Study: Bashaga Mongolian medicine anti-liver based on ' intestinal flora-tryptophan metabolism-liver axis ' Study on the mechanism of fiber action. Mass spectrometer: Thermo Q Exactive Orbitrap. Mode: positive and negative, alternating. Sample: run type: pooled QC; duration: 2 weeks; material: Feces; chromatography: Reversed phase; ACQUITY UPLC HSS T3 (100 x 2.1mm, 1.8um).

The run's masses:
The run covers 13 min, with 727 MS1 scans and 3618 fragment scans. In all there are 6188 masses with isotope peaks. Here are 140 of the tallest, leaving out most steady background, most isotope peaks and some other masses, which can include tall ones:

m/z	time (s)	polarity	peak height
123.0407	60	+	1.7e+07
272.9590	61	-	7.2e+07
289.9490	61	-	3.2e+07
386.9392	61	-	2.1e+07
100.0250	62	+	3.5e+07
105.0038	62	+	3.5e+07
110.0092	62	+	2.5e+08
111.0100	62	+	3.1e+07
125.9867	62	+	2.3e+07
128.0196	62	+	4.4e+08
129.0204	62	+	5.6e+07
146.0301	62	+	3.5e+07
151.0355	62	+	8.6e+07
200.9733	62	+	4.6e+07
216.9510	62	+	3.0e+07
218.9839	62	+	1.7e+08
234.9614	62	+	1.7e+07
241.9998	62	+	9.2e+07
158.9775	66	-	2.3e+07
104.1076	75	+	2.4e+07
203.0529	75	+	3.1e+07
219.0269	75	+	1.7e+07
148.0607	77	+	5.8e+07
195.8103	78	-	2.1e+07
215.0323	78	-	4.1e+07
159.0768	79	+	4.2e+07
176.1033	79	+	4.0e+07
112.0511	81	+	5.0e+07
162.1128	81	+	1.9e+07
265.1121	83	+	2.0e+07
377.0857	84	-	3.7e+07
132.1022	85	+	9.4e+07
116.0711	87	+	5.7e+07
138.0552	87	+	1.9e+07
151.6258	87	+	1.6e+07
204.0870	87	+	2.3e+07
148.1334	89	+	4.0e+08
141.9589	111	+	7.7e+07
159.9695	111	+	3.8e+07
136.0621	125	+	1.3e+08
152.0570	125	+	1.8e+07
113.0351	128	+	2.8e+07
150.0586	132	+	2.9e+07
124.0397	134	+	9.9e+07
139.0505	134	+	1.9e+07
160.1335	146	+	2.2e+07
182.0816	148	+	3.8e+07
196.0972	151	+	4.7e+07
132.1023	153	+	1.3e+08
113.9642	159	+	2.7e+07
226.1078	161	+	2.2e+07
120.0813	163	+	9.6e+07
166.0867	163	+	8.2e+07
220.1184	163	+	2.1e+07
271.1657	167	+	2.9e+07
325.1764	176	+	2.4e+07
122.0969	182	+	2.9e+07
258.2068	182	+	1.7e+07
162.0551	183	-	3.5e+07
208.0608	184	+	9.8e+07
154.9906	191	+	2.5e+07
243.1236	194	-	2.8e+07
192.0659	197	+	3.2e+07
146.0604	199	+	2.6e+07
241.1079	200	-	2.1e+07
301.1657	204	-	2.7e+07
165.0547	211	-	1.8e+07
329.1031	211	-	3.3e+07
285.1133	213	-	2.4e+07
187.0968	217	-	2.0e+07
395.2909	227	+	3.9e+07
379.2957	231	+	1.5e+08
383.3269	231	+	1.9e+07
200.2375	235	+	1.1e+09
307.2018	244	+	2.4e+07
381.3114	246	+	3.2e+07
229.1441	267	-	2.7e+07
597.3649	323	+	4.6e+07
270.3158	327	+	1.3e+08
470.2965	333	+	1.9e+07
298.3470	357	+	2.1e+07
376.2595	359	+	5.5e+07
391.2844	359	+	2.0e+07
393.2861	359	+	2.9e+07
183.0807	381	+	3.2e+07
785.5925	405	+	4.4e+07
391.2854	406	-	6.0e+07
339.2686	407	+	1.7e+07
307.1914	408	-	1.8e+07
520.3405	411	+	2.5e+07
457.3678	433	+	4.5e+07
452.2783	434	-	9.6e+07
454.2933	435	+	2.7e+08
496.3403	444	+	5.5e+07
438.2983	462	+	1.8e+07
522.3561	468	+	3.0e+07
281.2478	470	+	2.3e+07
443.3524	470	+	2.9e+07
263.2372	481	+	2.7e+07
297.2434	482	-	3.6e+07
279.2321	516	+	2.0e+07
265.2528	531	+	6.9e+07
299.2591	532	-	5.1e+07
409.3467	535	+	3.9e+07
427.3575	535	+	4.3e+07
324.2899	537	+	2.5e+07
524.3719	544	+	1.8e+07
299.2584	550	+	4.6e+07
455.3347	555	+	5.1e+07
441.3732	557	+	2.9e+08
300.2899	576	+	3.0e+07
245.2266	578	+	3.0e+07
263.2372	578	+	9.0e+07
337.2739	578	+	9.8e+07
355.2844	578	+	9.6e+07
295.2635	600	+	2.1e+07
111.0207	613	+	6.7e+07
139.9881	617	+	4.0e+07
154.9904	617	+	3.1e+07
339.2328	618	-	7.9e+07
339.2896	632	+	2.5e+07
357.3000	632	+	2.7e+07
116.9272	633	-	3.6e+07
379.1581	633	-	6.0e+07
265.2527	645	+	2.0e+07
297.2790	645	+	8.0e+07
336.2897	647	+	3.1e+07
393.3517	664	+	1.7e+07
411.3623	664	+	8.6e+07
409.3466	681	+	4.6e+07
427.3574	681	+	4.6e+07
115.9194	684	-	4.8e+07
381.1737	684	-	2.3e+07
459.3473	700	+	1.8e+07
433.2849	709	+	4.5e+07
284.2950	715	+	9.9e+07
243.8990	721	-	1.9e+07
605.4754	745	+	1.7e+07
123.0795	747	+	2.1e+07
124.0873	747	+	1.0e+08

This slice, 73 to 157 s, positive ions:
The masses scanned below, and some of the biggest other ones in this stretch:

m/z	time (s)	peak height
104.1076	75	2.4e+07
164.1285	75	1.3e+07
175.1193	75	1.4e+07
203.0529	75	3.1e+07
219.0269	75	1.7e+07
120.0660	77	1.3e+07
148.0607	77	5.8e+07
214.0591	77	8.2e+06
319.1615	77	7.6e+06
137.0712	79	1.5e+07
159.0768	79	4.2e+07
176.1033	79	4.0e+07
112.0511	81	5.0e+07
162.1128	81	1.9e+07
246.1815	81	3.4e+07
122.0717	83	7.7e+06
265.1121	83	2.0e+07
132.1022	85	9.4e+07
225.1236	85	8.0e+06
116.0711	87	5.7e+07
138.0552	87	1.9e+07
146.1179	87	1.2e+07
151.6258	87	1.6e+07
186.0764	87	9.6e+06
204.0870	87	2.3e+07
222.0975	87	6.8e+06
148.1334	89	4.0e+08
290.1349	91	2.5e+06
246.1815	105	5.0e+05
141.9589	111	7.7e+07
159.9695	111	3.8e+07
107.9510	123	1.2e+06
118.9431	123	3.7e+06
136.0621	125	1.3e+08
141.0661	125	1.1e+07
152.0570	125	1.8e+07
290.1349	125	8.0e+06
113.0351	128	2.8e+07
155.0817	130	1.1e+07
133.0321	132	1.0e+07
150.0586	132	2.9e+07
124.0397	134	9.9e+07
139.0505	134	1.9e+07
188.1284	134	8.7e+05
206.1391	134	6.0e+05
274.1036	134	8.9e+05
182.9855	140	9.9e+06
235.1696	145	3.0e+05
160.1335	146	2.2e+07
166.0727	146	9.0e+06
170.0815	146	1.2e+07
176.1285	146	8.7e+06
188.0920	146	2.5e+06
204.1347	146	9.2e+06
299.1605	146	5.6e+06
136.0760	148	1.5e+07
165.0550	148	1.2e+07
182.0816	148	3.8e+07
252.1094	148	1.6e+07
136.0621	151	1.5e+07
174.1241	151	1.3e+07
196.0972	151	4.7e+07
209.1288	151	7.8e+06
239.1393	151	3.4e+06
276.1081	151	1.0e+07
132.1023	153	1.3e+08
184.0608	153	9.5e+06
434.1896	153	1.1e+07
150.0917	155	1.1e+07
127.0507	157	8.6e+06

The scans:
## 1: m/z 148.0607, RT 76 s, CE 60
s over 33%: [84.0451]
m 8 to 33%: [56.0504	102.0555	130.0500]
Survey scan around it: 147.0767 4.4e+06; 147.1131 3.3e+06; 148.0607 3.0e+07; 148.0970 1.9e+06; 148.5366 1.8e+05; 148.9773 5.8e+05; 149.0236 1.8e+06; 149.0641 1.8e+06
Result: [M+H]+ of glutamic acid (C5H9NO4); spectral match. NC(CCC(=O)O)C(=O)O.
Peaks:
56.0504 C3H6N+
84.0451 C4H6NO+
102.0555 C4H8NO2+
130.0500 C5H8NO3+

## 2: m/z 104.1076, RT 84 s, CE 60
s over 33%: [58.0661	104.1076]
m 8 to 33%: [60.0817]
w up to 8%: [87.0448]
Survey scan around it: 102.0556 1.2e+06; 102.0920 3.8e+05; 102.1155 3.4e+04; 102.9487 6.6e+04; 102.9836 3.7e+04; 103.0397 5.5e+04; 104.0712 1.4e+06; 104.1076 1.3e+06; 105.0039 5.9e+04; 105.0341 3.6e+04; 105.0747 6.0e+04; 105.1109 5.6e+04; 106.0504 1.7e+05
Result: The ion is C5H14NO+. Confidence 1.00.
Peaks:
58.0661 C3H8N+
60.0817 C3H10N+
104.1076 C5H14NO+ (precursor)

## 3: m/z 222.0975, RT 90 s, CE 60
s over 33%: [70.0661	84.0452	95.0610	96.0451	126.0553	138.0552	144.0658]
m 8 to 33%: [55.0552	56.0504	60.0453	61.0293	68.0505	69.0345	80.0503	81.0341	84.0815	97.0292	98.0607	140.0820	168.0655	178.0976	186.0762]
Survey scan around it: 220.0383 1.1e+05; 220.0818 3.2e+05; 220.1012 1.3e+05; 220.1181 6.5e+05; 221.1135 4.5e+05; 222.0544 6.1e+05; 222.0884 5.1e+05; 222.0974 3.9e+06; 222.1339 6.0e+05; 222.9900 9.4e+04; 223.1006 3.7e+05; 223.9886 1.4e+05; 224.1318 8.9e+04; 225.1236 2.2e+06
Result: Tentatively N-acetylglucosamine, CC(=O)NC1C(O)OC(CO)C(O)C1O or a related isomer (C8H15NO6, [M+H]+). Confidence 0.58.
Peaks:
55.0552 C4H7+
56.0504 C3H6N+
60.0453 C2H6NO+
61.0293 C2H5O2+
68.0505 C4H6N+
69.0345 C4H5O+
70.0661 C4H8N+
80.0503 C5H6N+
81.0341 C5H5O+
84.0452 C4H6NO+
84.0815 C5H10N+
96.0451 C5H6NO+
97.0292 C5H5O2+
98.0607 C5H8NO+
126.0553 C6H8NO2+
138.0552 C7H8NO2+
144.0658 C6H10NO3+
168.0655 C8H10NO3+
186.0762 C8H12NO4+
Possible structures for C8H15NO6 [M+H]+ (probability):
N-acetylglucosamine, CC(=O)NC1C(O)OC(CO)C(O)C1O, p=0.19
not listed, p=0.81

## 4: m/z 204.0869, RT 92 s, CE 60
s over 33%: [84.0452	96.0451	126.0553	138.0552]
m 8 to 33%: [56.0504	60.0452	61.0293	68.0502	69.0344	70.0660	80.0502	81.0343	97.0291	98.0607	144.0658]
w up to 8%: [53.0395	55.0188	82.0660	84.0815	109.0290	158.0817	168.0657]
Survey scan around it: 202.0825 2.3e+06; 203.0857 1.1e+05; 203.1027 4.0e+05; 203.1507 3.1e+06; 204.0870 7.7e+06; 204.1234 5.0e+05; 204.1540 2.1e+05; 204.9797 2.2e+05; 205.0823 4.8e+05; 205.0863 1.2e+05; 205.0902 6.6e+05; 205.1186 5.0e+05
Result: Comes out with scan 3, and the two masses fit one molecule, C8H15NO6, as [M+H]+ there and [M+H-H2O]+ here. So this ion is probably C8H14NO5+.
Peaks:
53.0395 C4H5+
55.0188 C3H3O+
56.0504 C3H6N+
60.0452 C2H6NO+
61.0293 C2H5O2+
68.0502 C4H6N+
69.0344 C4H5O+
70.0660 C4H8N+
80.0502 C5H6N+
81.0343 C5H5O+
82.0660 C5H8N+
84.0452 C4H6NO+
84.0815 C5H10N+
96.0451 C5H6NO+
97.0291 C5H5O2+
98.0607 C5H8NO+
109.0290 C6H5O2+
126.0553 C6H8NO2+
138.0552 C7H8NO2+
144.0658 C6H10NO3+
158.0817 C7H12NO3+
168.0657 C8H10NO3+

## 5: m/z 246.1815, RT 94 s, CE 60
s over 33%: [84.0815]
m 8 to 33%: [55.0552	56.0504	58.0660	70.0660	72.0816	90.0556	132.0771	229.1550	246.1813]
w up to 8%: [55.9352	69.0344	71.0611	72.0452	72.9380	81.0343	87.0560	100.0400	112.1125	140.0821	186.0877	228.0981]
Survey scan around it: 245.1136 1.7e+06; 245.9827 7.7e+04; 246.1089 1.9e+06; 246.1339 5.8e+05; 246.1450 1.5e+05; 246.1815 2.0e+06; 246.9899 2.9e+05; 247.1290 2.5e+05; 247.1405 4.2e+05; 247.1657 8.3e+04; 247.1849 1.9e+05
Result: C11H24N3O3+; most likely C11H23N3O3 as [M+H]+. No structure assigned. Confidence 0.93.
Peaks:
55.0552 C4H7+
56.0504 C3H6N+
58.0660 C3H8N+
69.0344 C4H5O+
70.0660 C4H8N+
71.0611 C3H7N2+
72.0452 C3H6NO+
72.0816 C4H10N+
81.0343 C5H5O+
84.0815 C5H10N+
87.0560 C3H7N2O+
90.0556 C3H8NO2+
100.0400 C4H6NO2+
112.1125 C7H14N+
132.0771 C4H10N3O2+
229.1550 C11H21N2O3+
246.1813 C11H24N3O3+ (precursor)
Possible structures for C11H23N3O3 [M+H]+ (probability):
N8-succinylspermidine, NCCCNCCCCNC(=O)CCC(=O)O, p=0.37
not listed, p=0.63

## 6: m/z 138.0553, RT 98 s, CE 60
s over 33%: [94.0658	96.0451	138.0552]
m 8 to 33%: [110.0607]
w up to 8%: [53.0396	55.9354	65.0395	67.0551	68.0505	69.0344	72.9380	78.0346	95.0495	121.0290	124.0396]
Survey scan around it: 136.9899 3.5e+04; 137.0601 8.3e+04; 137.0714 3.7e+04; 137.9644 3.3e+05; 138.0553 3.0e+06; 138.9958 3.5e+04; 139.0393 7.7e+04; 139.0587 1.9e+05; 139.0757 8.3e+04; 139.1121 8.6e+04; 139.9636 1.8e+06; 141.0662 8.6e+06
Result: The ion is C7H8NO2+. Confidence 1.00.
Peaks:
53.0396 C4H5+
65.0395 C5H5+
67.0551 C5H7+
68.0505 C4H6N+
69.0344 C4H5O+
78.0346 C5H4N+
94.0658 C6H8N+
95.0495 C6H7O+
96.0451 C5H6NO+
110.0607 C6H8NO+
121.0290 C7H5O2+
124.0396 C6H6NO2+
138.0552 C7H8NO2+ (precursor)

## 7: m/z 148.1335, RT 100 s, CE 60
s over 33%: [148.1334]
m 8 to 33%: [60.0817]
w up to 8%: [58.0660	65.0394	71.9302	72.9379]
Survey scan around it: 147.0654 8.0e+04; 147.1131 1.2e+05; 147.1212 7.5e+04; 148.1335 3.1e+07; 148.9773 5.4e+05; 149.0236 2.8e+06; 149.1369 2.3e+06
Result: The ion is C7H18NO2+. Confidence 0.99.
Peaks:
58.0660 C3H8N+
60.0817 C3H10N+
65.0394 C5H5+
148.1334 C7H18NO2+ (precursor)
Possible structures for C7H18NO2 [M]+ (probability):
2,4-dihydroxybutyl(trimethyl)azanium, C[N+](C)(C)CC(O)CCO, p=0.15
2-(2-hydroxyethoxy)ethyl-trimethylazanium, C[N+](C)(C)CCOCCO, p=0.11
CC(O)C(O)C[N+](C)(C)C (in silico), p=0.09
1,3-dihydroxybutan-2-yl(trimethyl)azanium, CC(O)C(CO)[N+](C)(C)C, p=0.05
not listed, p=0.60

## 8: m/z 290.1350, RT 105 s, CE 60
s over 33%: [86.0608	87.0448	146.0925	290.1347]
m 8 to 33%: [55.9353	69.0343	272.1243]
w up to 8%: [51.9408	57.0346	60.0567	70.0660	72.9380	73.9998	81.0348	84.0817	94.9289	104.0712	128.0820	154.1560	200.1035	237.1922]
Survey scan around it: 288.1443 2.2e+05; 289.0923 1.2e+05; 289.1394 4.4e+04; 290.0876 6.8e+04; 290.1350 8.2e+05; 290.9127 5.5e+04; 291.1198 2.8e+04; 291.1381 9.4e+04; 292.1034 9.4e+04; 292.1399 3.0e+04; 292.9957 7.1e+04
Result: The ion is C11H20N3O6+. Confidence 0.98.
Peaks:
57.0346 C3H5O+
69.0343 C4H5O+
70.0660 C4H8N+
81.0348 C5H5O+
84.0817 C5H10N+
86.0608 C4H8NO+
87.0448 C4H7O2+
104.0712 C4H10NO2+
128.0820 C5H10N3O+
146.0925 C5H12N3O2+
200.1035 C8H14N3O3+
290.1347 C11H20N3O6+ (precursor)

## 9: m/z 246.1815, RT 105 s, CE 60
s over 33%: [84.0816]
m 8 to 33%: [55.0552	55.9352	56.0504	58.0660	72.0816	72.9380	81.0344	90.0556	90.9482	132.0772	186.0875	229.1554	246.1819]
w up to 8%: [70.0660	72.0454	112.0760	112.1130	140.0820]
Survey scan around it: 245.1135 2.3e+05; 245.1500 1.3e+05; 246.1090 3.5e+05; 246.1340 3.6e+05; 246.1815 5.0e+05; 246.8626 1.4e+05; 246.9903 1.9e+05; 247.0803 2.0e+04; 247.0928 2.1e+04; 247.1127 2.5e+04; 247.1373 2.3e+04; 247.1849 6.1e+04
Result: C11H24N3O3+; most likely C11H23N3O3 as [M+H]+. No structure assigned. Confidence 0.92.
Peaks:
55.0552 C4H7+
56.0504 C3H6N+
58.0660 C3H8N+
70.0660 C4H8N+
72.0454 C3H6NO+
72.0816 C4H10N+
81.0344 C5H5O+
84.0816 C5H10N+
90.0556 C3H8NO2+
112.0760 C6H10NO+
112.1130 C7H14N+
132.0772 C4H10N3O2+
229.1554 C11H21N2O3+
246.1819 C11H24N3O3+ (precursor)
Possible structures for C11H23N3O3 [M+H]+ (probability):
N8-succinylspermidine, NCCCNCCCCNC(=O)CCC(=O)O, p=0.48
not listed, p=0.52

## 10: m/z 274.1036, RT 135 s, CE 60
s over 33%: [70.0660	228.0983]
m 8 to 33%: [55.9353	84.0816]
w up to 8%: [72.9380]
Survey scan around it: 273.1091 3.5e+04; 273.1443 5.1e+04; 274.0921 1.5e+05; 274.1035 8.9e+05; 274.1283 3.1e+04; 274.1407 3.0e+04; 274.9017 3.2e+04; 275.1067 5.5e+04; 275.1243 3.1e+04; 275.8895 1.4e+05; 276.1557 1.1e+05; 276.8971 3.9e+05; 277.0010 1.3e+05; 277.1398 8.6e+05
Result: The ion is C10H16N3O6+. Confidence 0.95.
Peaks:
70.0660 C4H8N+
84.0816 C5H10N+
228.0983 C9H14N3O4+

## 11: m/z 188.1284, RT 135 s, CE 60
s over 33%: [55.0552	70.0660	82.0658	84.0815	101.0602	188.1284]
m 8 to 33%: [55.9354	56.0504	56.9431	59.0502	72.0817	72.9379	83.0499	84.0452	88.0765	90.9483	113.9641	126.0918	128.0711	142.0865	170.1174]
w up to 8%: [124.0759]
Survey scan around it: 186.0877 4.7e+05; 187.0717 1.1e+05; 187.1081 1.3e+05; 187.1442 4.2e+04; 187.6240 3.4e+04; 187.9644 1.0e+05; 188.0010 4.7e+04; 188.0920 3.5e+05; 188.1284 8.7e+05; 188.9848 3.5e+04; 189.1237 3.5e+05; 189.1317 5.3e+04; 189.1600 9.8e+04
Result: The ion is C9H18NO3+. Confidence 0.96.
Peaks:
55.0552 C4H7+
56.0504 C3H6N+
59.0502 C3H7O+
70.0660 C4H8N+
72.0817 C4H10N+
82.0658 C5H8N+
83.0499 C5H7O+
84.0452 C4H6NO+
84.0815 C5H10N+
88.0765 C4H10NO+
101.0602 C5H9O2+
124.0759 C7H10NO+
126.0918 C7H12NO+
128.0711 C6H10NO2+
142.0865 C7H12NO2+
188.1284 C9H18NO3+ (precursor)

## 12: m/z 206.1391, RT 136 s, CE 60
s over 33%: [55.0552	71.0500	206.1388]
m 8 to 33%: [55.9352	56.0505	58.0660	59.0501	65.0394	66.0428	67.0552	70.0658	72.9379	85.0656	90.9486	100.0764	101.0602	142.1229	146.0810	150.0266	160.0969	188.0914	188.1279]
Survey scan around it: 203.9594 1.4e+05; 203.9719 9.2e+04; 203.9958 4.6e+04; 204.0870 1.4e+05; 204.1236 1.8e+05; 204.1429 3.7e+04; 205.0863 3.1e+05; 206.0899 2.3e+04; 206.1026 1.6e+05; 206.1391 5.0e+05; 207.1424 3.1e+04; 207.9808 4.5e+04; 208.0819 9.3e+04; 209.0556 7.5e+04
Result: The ion is C9H20NO4+. Confidence 0.99.
Peaks:
55.0552 C4H7+
56.0505 C3H6N+
58.0660 C3H8N+
59.0501 C3H7O+
65.0394 C5H5+
67.0552 C5H7+
70.0658 C4H8N+
71.0500 C4H7O+
85.0656 C5H9O+
100.0764 C5H10NO+
101.0602 C5H9O2+
142.1229 C8H16NO+
160.0969 C7H14NO3+
206.1388 C9H20NO4+ (precursor)

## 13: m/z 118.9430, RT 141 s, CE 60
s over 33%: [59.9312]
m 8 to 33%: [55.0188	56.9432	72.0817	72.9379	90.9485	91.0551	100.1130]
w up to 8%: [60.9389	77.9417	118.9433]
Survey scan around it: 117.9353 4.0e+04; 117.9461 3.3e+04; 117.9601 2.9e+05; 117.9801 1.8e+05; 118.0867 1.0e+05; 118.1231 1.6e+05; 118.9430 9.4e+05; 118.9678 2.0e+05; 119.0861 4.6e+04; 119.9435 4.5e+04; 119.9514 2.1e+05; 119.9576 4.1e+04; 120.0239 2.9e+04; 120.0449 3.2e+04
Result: Reads as inorganic or metal-containing ion. Confidence 0.80.

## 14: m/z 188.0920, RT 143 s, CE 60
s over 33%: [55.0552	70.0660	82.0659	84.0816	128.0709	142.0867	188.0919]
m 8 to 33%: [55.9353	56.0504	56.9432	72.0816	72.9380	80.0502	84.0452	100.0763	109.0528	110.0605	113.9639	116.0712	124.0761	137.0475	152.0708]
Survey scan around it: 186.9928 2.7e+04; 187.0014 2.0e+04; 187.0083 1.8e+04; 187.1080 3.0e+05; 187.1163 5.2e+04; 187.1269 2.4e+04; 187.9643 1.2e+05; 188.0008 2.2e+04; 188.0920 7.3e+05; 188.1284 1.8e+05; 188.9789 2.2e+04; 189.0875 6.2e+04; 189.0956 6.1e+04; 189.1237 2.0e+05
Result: C8H14NO4+; most likely C8H13NO4 as [M+H]+. No structure assigned. Confidence 0.85.
Peaks:
55.0552 C4H7+
56.0504 C3H6N+
70.0660 C4H8N+
72.0816 C4H10N+
80.0502 C5H6N+
82.0659 C5H8N+
84.0452 C4H6NO+
84.0816 C5H10N+
100.0763 C5H10NO+
109.0528 C6H7NO+•
110.0605 C6H8NO+
116.0712 C5H10NO2+
124.0761 C7H10NO+
128.0709 C6H10NO2+
137.0475 C7H7NO2+•
142.0867 C7H12NO2+
152.0708 C8H10NO2+
188.0919 C8H14NO4+ (precursor)

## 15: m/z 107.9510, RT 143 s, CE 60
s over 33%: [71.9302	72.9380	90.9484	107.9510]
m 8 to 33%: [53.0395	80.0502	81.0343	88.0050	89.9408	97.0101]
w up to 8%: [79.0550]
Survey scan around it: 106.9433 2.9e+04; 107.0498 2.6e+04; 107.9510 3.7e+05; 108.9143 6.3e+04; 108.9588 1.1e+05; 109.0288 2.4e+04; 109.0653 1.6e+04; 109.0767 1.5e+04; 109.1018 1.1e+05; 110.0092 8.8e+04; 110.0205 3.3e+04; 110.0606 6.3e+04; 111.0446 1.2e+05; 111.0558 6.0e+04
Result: Reads as inorganic or metal-containing ion. Confidence 0.80.

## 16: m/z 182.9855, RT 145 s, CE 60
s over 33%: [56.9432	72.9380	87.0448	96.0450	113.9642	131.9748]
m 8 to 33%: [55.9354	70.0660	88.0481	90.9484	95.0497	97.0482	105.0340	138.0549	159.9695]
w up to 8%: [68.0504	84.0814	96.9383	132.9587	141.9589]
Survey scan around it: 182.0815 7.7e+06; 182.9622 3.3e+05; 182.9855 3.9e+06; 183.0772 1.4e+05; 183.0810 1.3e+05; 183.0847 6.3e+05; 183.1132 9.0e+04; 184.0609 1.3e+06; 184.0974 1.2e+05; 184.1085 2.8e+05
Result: Likely iron adduct ion: FeC5H7N2O2+. Confidence 0.87.

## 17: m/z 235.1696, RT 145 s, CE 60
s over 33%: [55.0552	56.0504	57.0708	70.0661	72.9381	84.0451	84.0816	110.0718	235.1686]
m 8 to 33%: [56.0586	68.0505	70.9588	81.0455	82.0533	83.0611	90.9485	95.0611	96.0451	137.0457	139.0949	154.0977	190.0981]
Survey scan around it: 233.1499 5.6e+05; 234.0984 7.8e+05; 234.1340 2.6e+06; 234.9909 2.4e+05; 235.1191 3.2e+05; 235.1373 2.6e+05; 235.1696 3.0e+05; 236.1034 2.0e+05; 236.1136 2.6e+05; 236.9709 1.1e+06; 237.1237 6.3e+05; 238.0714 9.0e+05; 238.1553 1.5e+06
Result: By mass alone: 84.0816 C5H10N+, 70.0661 C4H8N+. No confident formula. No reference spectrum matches. The spectrum may be mixed.

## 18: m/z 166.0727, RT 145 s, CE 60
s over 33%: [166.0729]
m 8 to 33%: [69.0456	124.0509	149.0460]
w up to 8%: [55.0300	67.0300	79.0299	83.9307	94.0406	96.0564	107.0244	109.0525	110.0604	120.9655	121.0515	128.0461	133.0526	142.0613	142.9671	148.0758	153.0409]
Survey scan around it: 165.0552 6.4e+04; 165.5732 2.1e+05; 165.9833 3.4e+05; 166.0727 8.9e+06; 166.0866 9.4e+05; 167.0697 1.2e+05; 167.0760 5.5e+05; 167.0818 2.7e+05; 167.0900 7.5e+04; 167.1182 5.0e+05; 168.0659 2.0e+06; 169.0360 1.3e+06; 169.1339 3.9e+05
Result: Tentatively 7-MeG, Cn1cnc2nc(N)nc(O)c21 (C6H7N5O, [M+H]+). Confidence 0.66.
Peaks:
55.0300 C2H3N2+
67.0300 C3H3N2+
69.0456 C3H5N2+
79.0299 C4H3N2+
94.0406 C4H4N3+
96.0564 C4H6N3+
107.0244 C5H3N2O+
121.0515 C5H5N4+
124.0509 C5H6N3O+
149.0460 C6H5N4O+
166.0729 C6H8N5O+ (precursor)
Possible structures for C6H7N5O [M+H]+ (probability):
7-MeG, Cn1cnc2nc(N)nc(O)c21, p=0.66
9-Methylguanine, Cn1cnc2c(O)nc(N)nc21, p=0.06
not listed, p=0.28

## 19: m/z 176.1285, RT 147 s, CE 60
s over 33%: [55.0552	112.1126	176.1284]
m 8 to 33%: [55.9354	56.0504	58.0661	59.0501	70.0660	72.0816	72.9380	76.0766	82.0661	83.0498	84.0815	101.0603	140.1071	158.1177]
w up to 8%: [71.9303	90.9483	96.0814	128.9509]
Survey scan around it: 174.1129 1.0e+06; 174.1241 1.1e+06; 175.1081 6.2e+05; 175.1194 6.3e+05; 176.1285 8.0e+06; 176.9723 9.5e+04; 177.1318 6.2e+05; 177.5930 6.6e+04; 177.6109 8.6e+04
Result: Likely 5-(2-hydroxypropylamino)pentanoic acid, CC(O)CNCCCCC(=O)O (C8H17NO3, [M+H]+). Confidence 0.77.
Peaks:
55.0552 C4H7+
56.0504 C3H6N+
58.0661 C3H8N+
59.0501 C3H7O+
70.0660 C4H8N+
72.0816 C4H10N+
76.0766 C3H10NO+
82.0661 C5H8N+
83.0498 C5H7O+
84.0815 C5H10N+
96.0814 C6H10N+
101.0603 C5H9O2+ (piece *CCCCC(=O)O)
112.1126 C7H14N+
140.1071 C8H14NO+
158.1177 C8H16NO2+
176.1284 C8H18NO3+ (precursor)
Possible structures for C8H17NO3 [M+H]+ (probability):
5-(2-hydroxypropylamino)pentanoic acid, CC(O)CNCCCCC(=O)O, p=0.77
not listed, p=0.23

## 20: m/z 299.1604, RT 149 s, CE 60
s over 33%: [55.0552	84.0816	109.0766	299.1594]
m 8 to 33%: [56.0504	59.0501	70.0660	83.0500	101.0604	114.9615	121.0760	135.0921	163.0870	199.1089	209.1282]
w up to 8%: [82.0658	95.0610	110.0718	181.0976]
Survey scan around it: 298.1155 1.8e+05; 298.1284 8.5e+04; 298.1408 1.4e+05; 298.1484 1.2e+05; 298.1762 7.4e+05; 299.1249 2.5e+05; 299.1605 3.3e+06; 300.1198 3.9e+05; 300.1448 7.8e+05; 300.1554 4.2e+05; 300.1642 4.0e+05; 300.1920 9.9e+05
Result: By mass alone: 135.0921 C8H11N2+, 110.0718 C5H8N3+, 109.0766 C6H9N2+, 101.0604 C5H9O2+, 95.0610 C5H7N2+, 84.0816 C5H10N+, 83.0500 C5H7O+, 82.0658 C5H8N+, 70.0660 C4H8N+. No confident formula. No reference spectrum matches.

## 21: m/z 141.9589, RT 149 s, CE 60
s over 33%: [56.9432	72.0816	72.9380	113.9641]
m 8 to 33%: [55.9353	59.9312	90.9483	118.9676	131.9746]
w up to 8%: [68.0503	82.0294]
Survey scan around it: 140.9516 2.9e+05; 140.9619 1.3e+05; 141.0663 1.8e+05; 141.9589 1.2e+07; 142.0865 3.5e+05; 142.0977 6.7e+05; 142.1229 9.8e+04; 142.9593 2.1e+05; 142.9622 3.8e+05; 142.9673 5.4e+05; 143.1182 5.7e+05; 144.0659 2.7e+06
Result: Reads as inorganic or metal-containing ion. Confidence 0.80.

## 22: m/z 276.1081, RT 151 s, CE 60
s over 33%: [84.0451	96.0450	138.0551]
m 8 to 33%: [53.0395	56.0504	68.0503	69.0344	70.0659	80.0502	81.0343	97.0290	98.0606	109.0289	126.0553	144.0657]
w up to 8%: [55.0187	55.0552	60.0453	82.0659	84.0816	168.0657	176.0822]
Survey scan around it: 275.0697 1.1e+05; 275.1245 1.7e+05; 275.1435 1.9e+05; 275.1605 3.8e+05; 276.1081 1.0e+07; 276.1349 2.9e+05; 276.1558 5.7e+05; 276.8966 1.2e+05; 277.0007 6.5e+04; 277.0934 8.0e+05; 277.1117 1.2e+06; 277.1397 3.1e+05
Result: The ion is C11H18NO7+. Confidence 1.00.
Peaks:
53.0395 C4H5+
55.0187 C3H3O+
55.0552 C4H7+
56.0504 C3H6N+
60.0453 C2H6NO+
68.0503 C4H6N+
69.0344 C4H5O+
70.0659 C4H8N+
80.0502 C5H6N+
81.0343 C5H5O+
82.0659 C5H8N+
84.0451 C4H6NO+
84.0816 C5H10N+
96.0450 C5H6NO+
97.0290 C5H5O2+
98.0606 C5H8NO+
109.0289 C6H5O2+
126.0553 C6H8NO2+
138.0551 C7H8NO2+
144.0657 C6H10NO3+
168.0657 C8H10NO3+

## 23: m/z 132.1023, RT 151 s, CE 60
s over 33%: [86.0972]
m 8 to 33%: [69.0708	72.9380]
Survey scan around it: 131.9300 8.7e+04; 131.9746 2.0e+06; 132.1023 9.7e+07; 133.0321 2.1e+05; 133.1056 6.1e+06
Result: Tentatively Isoleucine, CCC(C)C(N)C(=O)O or a related isomer (C6H13NO2, [M+H]+). Confidence 0.61.
Peaks:
69.0708 C5H9+
86.0972 C5H12N+

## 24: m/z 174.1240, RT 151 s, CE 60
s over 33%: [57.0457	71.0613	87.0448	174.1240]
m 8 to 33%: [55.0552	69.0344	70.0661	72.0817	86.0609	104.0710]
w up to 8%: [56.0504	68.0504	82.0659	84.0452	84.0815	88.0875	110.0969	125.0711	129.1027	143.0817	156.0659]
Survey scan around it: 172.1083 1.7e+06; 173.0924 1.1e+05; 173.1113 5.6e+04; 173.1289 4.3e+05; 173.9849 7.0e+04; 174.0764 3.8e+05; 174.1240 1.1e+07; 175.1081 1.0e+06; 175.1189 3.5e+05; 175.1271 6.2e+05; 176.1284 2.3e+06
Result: C7H16N3O2+; most likely C7H15N3O2 as [M+H]+. No structure assigned. Confidence 0.76.
Peaks:
55.0552 C4H7+
56.0504 C3H6N+
57.0457 C2H5N2+
68.0504 C4H6N+
69.0344 C4H5O+
70.0661 C4H8N+
71.0613 C3H7N2+
72.0817 C4H10N+
82.0659 C5H8N+
84.0452 C4H6NO+
84.0815 C5H10N+
86.0609 C4H8NO+
87.0448 C4H7O2+
88.0875 C3H10N3+
104.0710 C4H10NO2+
125.0711 C6H9N2O+
129.1027 C6H13N2O+
143.0817 C6H11N2O2+
174.1240 C7H16N3O2+ (precursor)
Possible structures for C7H15N3O2 [M+H]+ (probability):
CN=C(N)NC(C(=O)O)C(C)C (in silico), p=0.05
CN=C(NC)NCCCC(=O)O (in silico), p=0.04
NIO, CC(=N)NCCCC(N)C(=O)O, p=0.04
not listed, p=0.87

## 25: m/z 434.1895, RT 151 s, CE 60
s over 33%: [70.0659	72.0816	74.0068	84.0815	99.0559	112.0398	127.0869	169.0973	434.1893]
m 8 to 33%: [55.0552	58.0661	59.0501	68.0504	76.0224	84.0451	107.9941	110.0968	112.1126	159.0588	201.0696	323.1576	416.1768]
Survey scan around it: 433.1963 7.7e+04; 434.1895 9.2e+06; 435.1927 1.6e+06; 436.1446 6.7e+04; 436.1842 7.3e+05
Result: Ion formula probably C17H32N5O4S2+. Confidence 0.64.
Peaks:
55.0552 C4H7+
58.0661 C3H8N+
59.0501 C3H7O+
68.0504 C4H6N+
70.0659 C4H8N+
72.0816 C4H10N+
74.0068 C2H4NS+
76.0224 C2H6NS+
84.0451 C4H6NO+
84.0815 C5H10N+
99.0559 C4H7N2O+
107.9941 C2H6NS2+
110.0968 C7H12N+
112.0398 C5H6NO2+
112.1126 C7H14N+
127.0869 C6H11N2O+
159.0588 C6H11N2OS+
169.0973 C8H13N2O2+
201.0696 C8H13N2O2S+
434.1893 C17H32N5O4S2+ (precursor)

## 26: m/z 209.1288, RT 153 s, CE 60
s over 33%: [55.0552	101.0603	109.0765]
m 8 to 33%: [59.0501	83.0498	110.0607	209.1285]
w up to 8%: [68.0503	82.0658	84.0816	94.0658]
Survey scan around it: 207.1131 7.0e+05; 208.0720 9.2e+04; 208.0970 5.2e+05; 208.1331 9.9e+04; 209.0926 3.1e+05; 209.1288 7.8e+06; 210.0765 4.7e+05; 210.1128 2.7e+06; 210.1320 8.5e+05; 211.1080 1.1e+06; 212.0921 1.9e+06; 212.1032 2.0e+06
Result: Ion formula probably C11H17N2O2+. Confidence 0.82.
Peaks:
55.0552 C4H7+
59.0501 C3H7O+
68.0503 C4H6N+
82.0658 C5H8N+
83.0498 C5H7O+
84.0816 C5H10N+
94.0658 C6H8N+
101.0603 C5H9O2+
109.0765 C6H9N2+
110.0607 C6H8NO+
209.1285 C11H17N2O2+ (precursor)

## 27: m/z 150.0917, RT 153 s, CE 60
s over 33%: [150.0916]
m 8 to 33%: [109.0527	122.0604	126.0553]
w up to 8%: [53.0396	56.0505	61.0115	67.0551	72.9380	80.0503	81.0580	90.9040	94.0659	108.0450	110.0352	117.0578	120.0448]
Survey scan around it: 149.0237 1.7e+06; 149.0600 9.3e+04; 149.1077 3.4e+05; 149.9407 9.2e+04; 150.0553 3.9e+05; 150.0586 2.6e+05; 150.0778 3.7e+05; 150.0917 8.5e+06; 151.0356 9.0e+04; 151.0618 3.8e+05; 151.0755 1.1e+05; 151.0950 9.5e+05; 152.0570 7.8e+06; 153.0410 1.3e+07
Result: The ion is C9H12NO+. Confidence 0.97.
Peaks:
53.0396 C4H5+
56.0505 C3H6N+
67.0551 C5H7+
80.0503 C5H6N+
94.0659 C6H8N+
108.0450 C6H6NO+
109.0527 C6H7NO+•
120.0448 C7H6NO+
122.0604 C7H8NO+
150.0916 C9H12NO+ (precursor)

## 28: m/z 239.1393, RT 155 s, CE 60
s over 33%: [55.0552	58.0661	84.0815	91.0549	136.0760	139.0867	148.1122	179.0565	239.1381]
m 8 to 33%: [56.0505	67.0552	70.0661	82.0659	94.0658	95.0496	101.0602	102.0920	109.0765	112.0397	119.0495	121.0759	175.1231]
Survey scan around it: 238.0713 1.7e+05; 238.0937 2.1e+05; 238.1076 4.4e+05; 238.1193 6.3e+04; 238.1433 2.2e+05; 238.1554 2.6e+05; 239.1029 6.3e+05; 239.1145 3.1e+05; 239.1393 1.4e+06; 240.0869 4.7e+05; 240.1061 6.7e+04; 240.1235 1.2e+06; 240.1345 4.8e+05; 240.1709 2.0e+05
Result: Neutral losses: CH2O2 + H2O to 175.1231. By mass alone: 112.0397 C5H6NO2+, 109.0765 C6H9N2+, 102.0920 C5H12NO+, 101.0602 C5H9O2+, 95.0496 C6H7O+, 94.0658 C6H8N+, 91.0549 C7H7+, 84.0815 C5H10N+, 82.0659 C5H8N+, 70.0661 C4H8N+. No confident formula. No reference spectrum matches.

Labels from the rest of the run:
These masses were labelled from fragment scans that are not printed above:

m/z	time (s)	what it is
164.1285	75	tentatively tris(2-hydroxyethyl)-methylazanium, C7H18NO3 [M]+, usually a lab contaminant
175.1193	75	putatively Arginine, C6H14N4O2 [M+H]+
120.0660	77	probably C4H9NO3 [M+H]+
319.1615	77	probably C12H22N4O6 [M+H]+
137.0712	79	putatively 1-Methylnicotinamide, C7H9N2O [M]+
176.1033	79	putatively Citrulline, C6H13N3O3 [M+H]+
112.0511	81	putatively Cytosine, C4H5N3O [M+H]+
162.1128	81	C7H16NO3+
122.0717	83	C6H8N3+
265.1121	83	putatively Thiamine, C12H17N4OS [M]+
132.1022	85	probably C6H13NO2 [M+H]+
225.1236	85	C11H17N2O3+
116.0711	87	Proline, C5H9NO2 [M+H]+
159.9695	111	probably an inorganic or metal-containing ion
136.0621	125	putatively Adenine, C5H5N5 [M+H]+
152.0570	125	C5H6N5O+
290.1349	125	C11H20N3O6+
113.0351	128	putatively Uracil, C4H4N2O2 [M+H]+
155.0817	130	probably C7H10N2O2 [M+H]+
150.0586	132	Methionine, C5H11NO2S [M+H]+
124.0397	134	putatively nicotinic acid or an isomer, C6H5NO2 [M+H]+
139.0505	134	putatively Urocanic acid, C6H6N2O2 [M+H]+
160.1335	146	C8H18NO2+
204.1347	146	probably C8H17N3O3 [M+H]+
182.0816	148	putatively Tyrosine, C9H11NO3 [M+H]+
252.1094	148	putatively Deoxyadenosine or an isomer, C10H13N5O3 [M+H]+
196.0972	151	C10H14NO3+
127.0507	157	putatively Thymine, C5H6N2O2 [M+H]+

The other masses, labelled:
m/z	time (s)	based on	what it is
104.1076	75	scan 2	C5H14NO+
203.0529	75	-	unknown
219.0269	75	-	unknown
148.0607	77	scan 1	putatively glutamic acid, C5H9NO4 [M+H]+
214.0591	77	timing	probably [M+K]+ of the molecule that gives 176.1033 (putatively Citrulline)
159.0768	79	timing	probably [M+H-NH3]+ of the molecule that gives 176.1033 (putatively Citrulline)
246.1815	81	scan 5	probably C11H23N3O3 [M+H]+
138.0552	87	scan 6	C7H8NO2+
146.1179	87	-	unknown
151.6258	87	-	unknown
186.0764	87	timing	probably [M+H-2H2O]+ of the molecule that gives 222.0975 (tentatively N-acetylglucosamine or an isomer)
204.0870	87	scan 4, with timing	probably [M+H-H2O]+ of the molecule that gives 222.0975 (tentatively N-acetylglucosamine or an isomer)
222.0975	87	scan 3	tentatively N-acetylglucosamine or an isomer, C8H15NO6 [M+H]+
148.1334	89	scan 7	C7H18NO2+
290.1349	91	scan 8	C11H20N3O6+
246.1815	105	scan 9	probably C11H23N3O3 [M+H]+
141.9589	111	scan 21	probably an inorganic or metal-containing ion
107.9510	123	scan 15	probably an inorganic or metal-containing ion
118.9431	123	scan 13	probably an inorganic or metal-containing ion
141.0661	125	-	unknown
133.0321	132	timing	probably [M+H-NH3]+ of the molecule that gives 150.0586 (Methionine)
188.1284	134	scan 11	C9H18NO3+
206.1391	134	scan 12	C9H20NO4+
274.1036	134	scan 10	C10H16N3O6+
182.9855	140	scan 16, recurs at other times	probably an iron adduct ion (perhaps background, or a peak's tail)
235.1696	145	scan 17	unknown
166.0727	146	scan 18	tentatively 7-MeG, C6H7N5O [M+H]+
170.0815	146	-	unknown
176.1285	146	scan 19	likely 5-(2-hydroxypropylamino)pentanoic acid, C8H17NO3 [M+H]+
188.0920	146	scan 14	probably C8H13NO4 [M+H]+
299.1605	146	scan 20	unknown
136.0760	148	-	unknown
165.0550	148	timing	probably [M+H-NH3]+ of the molecule that gives 182.0816 (putatively Tyrosine)
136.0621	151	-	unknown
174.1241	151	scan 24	probably C7H15N3O2 [M+H]+
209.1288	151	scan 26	tentatively C11H17N2O2+
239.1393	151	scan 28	unknown
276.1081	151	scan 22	C11H18NO7+
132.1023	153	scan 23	tentatively Isoleucine or an isomer, C6H13NO2 [M+H]+
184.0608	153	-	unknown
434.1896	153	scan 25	tentatively C17H32N5O4S2+
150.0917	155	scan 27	C9H12NO+

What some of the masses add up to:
- At 79 s, 3 masses probably come from one molecule, putatively Citrulline (C6H13N3O3): 176.1033 [M+H]+, 214.0591 [M+K]+ and 159.0768 [M+H-NH3]+.
- At 87 s, 3 masses probably come from one molecule, tentatively N-acetylglucosamine or an isomer (C8H15NO6): 222.0975 [M+H]+, 204.0870 [M+H-H2O]+ and 186.0764 [M+H-2H2O]+.
- At 132 s, 2 masses probably come from one molecule, Methionine (C5H11NO2S): 150.0586 [M+H]+ and 133.0321 [M+H-NH3]+.
- At 148 s, 2 masses probably come from one molecule, putatively Tyrosine (C9H11NO3): 182.0816 [M+H]+ and 165.0550 [M+H-NH3]+.